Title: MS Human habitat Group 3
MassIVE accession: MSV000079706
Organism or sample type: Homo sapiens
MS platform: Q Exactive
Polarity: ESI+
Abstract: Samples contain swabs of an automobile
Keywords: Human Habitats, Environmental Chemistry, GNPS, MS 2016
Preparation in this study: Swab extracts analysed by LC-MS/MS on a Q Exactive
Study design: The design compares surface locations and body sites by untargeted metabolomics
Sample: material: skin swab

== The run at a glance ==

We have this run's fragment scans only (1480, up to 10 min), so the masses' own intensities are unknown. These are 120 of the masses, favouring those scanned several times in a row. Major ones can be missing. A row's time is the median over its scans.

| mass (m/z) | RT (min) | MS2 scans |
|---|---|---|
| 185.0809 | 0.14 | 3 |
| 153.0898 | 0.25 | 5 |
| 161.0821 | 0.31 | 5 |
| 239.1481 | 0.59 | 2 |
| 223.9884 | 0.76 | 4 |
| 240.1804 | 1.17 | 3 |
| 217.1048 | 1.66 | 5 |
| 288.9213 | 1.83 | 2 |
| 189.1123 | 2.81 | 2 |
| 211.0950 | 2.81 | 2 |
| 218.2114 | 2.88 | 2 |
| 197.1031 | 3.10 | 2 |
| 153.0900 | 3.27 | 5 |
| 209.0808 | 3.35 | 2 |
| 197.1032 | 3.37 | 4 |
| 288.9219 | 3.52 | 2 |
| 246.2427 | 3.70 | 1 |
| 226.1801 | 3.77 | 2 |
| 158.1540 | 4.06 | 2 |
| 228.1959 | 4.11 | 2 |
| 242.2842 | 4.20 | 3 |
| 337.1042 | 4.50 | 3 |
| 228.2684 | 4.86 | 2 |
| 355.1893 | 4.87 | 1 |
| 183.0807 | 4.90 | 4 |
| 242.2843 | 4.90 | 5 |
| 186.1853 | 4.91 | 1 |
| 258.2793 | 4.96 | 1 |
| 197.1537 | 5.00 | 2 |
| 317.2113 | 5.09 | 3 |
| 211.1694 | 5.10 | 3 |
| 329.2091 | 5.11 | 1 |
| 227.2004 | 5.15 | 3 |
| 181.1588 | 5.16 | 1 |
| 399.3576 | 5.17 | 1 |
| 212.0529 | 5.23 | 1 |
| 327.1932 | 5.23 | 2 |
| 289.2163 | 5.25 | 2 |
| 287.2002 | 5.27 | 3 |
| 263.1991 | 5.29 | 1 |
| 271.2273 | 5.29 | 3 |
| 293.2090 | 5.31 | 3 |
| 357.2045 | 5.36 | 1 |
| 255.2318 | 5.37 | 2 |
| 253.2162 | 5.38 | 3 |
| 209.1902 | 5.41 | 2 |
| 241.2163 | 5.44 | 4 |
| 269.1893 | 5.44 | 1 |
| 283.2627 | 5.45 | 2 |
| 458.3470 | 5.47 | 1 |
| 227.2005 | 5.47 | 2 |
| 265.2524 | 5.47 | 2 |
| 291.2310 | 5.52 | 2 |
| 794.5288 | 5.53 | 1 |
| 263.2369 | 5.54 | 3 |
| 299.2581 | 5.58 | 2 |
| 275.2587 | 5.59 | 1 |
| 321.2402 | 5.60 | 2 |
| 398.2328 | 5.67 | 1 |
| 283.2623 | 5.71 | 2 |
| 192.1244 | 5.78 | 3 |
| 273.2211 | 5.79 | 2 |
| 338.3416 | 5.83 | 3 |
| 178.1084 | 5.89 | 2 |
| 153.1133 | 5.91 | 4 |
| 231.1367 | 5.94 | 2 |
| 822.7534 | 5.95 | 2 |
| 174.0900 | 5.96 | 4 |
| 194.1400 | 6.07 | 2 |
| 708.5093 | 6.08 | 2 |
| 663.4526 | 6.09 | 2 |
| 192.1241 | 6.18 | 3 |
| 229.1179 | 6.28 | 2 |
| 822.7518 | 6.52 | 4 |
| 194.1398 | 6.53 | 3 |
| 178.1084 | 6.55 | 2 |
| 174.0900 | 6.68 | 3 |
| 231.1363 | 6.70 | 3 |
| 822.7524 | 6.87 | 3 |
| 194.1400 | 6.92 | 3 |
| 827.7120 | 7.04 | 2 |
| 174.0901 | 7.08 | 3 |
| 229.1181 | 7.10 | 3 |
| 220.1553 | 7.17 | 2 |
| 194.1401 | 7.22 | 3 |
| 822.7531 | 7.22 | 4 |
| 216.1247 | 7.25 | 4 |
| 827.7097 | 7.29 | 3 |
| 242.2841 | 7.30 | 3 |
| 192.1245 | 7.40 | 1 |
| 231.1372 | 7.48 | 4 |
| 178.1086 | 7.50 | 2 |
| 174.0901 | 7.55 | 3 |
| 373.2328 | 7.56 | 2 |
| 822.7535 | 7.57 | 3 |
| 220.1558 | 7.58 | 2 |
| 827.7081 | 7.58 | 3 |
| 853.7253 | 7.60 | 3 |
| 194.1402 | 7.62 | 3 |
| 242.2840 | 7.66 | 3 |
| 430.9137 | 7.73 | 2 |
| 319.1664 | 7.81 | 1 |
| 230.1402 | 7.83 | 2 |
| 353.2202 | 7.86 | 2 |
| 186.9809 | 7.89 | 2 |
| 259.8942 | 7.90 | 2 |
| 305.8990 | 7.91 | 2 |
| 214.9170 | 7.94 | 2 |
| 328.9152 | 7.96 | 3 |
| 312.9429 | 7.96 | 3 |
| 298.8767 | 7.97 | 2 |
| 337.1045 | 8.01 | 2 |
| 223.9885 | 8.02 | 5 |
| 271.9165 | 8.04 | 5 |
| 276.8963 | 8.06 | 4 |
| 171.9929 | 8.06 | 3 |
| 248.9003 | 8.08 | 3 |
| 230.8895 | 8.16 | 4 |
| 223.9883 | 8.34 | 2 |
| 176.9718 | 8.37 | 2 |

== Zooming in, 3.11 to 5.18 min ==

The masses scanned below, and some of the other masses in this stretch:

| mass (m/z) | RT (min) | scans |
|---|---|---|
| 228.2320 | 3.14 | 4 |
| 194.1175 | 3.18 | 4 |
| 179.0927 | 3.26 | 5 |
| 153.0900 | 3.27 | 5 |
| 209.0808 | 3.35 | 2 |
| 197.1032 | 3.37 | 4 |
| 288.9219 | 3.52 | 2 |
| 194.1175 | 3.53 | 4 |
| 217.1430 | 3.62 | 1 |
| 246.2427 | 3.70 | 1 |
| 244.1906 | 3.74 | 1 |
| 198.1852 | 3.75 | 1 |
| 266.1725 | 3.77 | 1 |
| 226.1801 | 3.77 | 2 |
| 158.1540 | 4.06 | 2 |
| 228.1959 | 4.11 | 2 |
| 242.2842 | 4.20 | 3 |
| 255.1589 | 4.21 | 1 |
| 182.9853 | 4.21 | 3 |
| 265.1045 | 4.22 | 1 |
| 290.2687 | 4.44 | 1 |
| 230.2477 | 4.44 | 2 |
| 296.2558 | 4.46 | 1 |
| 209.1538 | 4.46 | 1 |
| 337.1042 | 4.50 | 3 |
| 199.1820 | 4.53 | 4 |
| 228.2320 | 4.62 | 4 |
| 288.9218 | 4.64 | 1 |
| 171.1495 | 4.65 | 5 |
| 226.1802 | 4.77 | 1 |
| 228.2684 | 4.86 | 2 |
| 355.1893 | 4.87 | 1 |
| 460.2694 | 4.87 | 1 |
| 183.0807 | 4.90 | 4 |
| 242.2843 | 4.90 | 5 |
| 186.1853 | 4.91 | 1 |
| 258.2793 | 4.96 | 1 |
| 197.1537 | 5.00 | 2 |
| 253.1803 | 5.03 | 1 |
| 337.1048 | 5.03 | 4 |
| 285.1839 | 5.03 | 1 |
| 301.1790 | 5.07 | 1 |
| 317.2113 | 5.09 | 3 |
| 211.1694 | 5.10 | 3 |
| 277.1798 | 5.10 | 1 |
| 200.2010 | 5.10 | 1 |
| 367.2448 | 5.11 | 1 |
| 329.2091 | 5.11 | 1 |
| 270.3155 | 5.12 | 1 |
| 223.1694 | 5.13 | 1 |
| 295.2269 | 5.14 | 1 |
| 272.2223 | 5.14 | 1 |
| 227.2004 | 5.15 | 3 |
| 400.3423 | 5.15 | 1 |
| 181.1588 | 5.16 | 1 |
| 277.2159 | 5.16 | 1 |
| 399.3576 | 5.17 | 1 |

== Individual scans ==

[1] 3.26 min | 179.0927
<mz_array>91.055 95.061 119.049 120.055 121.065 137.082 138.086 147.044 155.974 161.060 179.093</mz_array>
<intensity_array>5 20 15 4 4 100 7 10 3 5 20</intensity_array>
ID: Best ion formula, uncertain: C8H11N4O+.
Peaks:
179.093 C8H11N4O+ (precursor)
137.082 C6H9N4+
95.061 C5H7N2+

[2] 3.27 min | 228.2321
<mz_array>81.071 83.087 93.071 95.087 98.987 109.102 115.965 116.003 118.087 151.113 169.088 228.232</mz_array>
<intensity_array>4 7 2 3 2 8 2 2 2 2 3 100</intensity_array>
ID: The ion is C14H30NO+.
Peaks:
228.232 C14H30NO+ (precursor)
109.102 C8H13+
95.087 C7H11+
93.071 C7H9+
83.087 C6H11+
81.071 C6H9+

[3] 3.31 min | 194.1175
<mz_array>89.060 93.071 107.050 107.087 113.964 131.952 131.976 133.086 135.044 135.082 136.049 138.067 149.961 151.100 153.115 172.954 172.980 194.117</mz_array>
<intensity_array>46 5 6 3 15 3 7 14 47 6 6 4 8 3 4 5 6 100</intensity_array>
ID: The ion is C11H16NO2+.
Peaks:
194.117 C11H16NO2+ (precursor)
135.044 C8H7O2+
107.087 C8H11+
107.050 C7H7O+
93.071 C7H9+

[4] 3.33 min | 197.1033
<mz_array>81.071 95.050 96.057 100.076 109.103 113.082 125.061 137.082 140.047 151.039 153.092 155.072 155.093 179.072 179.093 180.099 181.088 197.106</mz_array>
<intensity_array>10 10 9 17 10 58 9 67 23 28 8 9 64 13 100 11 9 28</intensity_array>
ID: Ion C8H13N4O2+, likely [M+H]+ of C8H12N4O2; structure open.
Peaks:
197.106 C8H13N4O2+ (precursor)
179.093 C8H11N4O+
155.093 C6H11N4O+
151.039 C6H5N3O2+•
140.047 C5H6N3O2+
137.082 C6H9N4+
113.082 C4H9N4+
100.076 C5H10NO+

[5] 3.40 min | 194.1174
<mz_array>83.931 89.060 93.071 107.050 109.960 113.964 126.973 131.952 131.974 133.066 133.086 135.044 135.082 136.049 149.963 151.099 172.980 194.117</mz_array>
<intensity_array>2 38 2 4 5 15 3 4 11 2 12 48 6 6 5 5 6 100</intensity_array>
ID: The ion is C11H16NO2+.
Peaks:
194.117 C11H16NO2+ (precursor)
151.099 C9H13NO+•
135.082 C9H11O+
135.044 C8H7O2+
133.066 C9H9O+
107.050 C7H7O+
93.071 C7H9+

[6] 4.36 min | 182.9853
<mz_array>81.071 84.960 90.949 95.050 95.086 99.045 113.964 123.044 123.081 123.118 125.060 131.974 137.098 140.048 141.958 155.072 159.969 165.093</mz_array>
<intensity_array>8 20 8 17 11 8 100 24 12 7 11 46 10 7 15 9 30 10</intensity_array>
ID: Reads as iron adduct ion (FeC5H7N2O2+).

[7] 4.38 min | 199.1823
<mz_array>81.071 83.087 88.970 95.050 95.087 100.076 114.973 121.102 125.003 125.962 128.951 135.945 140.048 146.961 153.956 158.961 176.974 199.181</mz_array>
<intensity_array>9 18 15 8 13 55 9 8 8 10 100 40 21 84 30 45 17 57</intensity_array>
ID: By mass alone: 100.076 C5H10NO+, 81.071 C6H9+. No formula scored well. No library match.

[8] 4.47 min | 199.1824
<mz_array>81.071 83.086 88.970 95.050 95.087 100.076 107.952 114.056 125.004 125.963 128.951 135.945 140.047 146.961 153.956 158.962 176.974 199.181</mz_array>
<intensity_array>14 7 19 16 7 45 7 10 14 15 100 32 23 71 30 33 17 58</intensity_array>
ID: By mass alone: 100.076 C5H10NO+, 83.086 C6H11+, 81.071 C6H9+. No formula scored well. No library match.

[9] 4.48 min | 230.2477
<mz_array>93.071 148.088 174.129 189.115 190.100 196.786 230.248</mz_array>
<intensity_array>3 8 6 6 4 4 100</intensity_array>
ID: Best ion formula, uncertain: C14H32NO+.

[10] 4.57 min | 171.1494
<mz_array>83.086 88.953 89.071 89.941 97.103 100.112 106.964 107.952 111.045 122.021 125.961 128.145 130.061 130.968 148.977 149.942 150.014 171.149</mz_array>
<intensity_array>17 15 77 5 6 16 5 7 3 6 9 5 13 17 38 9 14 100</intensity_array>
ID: Ion C9H19N2O+, likely [M+H]+ of C9H18N2O; structure open.

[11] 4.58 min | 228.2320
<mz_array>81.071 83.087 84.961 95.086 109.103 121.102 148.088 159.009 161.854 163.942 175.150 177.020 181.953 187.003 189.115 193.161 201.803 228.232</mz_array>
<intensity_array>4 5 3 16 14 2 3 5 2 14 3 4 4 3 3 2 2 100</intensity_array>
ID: Best ion formula, uncertain: C14H30NO+.

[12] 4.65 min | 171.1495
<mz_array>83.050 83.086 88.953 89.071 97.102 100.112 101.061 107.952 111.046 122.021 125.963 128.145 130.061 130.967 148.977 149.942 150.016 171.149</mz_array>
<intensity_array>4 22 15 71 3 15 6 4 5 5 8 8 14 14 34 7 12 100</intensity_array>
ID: Ion C9H19N2O+, likely [M+H]+ of C9H18N2O; structure open.

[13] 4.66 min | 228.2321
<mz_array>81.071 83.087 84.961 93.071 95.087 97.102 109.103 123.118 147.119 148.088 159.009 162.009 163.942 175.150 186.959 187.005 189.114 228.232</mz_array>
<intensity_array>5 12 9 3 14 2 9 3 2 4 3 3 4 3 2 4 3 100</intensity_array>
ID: Best ion formula, uncertain: C14H30NO+.

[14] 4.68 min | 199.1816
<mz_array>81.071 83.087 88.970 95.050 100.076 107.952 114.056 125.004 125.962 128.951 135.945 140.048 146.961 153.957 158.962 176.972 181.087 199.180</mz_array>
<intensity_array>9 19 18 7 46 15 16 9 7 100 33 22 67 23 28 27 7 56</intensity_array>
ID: Best ion formula, uncertain: C11H23N2O+. This spectrum alone may not be enough to confirm it. Some main peaks are unassigned, so the spectrum may be mixed.

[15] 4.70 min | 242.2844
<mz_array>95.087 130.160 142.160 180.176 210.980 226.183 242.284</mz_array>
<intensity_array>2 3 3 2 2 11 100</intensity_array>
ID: Best ion formula, uncertain: C16H36N+.

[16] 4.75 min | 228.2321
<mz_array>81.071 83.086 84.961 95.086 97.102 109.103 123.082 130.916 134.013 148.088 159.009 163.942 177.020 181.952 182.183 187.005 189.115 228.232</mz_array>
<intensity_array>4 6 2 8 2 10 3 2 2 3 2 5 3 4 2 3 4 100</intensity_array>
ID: Best ion formula, uncertain: C14H30NO+. This scan alone may not settle the call.

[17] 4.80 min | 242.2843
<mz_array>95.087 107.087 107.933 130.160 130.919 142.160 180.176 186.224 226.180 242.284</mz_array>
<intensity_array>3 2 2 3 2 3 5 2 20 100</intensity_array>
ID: Best ion formula, uncertain: C16H36N+.

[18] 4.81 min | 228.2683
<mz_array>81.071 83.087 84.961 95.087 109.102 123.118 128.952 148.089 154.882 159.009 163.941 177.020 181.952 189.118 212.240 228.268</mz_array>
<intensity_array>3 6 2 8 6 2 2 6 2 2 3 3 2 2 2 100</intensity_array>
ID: The ion is C15H34N+. This scan alone may not settle the call.

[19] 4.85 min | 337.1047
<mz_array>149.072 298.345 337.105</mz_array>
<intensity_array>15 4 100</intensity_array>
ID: Best ion formula, uncertain: C18H18NaO5+. Another ion of the same compound would help confirm this.

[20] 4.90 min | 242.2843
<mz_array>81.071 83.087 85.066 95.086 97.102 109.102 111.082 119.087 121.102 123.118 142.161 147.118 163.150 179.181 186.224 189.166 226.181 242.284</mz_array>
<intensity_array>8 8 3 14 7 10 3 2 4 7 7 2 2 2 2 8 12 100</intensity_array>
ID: Best ion formula, uncertain: C16H36N+.

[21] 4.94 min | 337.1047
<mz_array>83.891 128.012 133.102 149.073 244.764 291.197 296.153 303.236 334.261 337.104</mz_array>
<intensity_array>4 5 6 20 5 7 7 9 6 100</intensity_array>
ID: Best ion formula, uncertain: C18H18NaO5+. This scan alone may not settle the call.

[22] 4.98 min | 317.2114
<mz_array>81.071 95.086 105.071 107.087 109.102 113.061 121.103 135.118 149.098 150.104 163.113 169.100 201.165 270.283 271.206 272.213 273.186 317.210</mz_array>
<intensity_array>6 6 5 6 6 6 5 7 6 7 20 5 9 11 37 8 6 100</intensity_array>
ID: Best ion formula, uncertain: C20H29O3+.
Peaks:
317.210 C20H29O3+ (precursor)
273.186 C18H25O2+
271.206 C19H27O+
201.165 C15H21+
163.113 C11H15O+
150.104 C10H14O+•
135.118 C10H15+
121.103 C9H13+
113.061 C6H9O2+
109.102 C8H13+
107.087 C8H11+
105.071 C8H9+
95.086 C7H11+
81.071 C6H9+

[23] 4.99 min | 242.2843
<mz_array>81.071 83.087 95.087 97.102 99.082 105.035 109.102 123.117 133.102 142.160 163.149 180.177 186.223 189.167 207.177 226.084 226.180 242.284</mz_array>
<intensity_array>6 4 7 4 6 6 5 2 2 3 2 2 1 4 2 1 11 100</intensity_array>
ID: Best ion formula, uncertain: C16H36N+.

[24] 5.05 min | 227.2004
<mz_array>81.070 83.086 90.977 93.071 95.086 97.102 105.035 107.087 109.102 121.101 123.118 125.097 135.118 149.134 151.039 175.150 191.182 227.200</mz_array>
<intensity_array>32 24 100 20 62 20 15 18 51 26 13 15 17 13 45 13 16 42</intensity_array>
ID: Best ion formula, uncertain: C14H27O2+. Another ion of the same compound would help confirm this.
Peaks:
227.200 C14H27O2+ (precursor)
125.097 C8H13O+
123.118 C9H15+
121.101 C9H13+
109.102 C8H13+
107.087 C8H11+
97.102 C7H13+
95.086 C7H11+
93.071 C7H9+
83.086 C6H11+
81.070 C6H9+

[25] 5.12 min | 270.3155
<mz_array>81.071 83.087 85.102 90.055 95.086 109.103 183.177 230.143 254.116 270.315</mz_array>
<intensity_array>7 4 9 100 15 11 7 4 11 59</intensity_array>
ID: The ion is C18H40N+. This scan alone may not settle the call. Some main peaks are unassigned, so the spectrum may be mixed.

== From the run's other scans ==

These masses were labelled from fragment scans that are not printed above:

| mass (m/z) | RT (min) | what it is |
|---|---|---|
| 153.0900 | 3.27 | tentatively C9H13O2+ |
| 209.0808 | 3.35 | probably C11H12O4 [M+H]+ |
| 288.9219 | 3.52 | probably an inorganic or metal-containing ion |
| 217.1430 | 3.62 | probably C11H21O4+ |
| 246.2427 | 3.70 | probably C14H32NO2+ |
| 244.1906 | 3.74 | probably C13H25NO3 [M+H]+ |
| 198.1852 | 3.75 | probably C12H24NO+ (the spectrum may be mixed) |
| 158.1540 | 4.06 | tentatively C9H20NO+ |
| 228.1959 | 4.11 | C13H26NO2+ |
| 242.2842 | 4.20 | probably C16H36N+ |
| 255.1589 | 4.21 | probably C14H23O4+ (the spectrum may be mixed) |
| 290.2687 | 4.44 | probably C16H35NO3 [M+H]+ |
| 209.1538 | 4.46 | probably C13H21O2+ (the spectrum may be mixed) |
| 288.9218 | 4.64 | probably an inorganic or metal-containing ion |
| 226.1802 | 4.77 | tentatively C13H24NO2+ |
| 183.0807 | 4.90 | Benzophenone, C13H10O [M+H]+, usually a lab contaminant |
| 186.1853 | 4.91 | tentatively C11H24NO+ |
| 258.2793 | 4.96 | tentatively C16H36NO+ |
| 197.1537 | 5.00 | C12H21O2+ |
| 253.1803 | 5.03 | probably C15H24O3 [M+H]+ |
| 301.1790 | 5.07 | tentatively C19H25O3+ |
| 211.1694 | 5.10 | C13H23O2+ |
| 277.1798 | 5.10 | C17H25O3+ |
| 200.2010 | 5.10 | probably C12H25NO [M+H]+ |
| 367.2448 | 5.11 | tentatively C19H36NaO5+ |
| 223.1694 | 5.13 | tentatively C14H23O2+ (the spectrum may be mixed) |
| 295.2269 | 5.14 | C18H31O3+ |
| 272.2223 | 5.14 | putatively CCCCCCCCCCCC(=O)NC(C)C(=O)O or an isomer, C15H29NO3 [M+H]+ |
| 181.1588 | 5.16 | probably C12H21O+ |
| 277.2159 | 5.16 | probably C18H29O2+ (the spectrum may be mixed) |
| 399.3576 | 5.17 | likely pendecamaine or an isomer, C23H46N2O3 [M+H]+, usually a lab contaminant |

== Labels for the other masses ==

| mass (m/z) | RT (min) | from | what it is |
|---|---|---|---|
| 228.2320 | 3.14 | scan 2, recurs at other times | C14H30NO+ (perhaps background, or a peak's tail) |
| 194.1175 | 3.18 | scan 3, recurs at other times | C11H16NO2+ (perhaps background, or a peak's tail) |
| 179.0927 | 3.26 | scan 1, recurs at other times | tentatively C8H11N4O+ (perhaps background, or a peak's tail) |
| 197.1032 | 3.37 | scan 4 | probably C8H12N4O2 [M+H]+ |
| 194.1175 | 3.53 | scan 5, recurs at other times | C11H16NO2+ (perhaps background, or a peak's tail) |
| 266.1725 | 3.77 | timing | probably [M+Na]+ of the molecule that gives 244.1906 (C13H25NO3) |
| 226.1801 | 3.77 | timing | probably [M+H-H2O]+ of the molecule that gives 244.1906 (C13H25NO3) |
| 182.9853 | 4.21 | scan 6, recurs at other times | probably an iron adduct ion (perhaps background, or a peak's tail) |
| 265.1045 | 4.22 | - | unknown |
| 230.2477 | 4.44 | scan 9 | tentatively C14H32NO+ |
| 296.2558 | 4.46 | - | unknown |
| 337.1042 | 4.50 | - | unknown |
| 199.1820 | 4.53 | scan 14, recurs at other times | tentatively C11H23N2O+ (the spectrum may be mixed) (perhaps background, or a peak's tail) |
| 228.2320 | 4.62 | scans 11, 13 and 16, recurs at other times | tentatively C14H30NO+ (perhaps background, or a peak's tail) |
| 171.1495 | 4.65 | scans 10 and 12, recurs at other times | probably C9H18N2O [M+H]+ (perhaps background, or a peak's tail) |
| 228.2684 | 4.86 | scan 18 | probably C15H34N+ |
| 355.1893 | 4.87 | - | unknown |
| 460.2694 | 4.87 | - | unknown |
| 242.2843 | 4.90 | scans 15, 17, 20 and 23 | tentatively C16H36N+ |
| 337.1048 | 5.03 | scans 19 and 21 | tentatively C18H18NaO5+ |
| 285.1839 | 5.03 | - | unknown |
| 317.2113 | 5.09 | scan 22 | tentatively C20H29O3+ |
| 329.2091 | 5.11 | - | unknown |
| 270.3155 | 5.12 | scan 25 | probably C18H40N+ (the spectrum may be mixed) |
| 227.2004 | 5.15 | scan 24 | tentatively C14H27O2+ |
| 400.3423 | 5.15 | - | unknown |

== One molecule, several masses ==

- At 3.74 min, 3 masses probably come from one molecule, C13H25NO3: 244.1906 [M+H]+, 266.1725 [M+Na]+ and 226.1801 [M+H-H2O]+.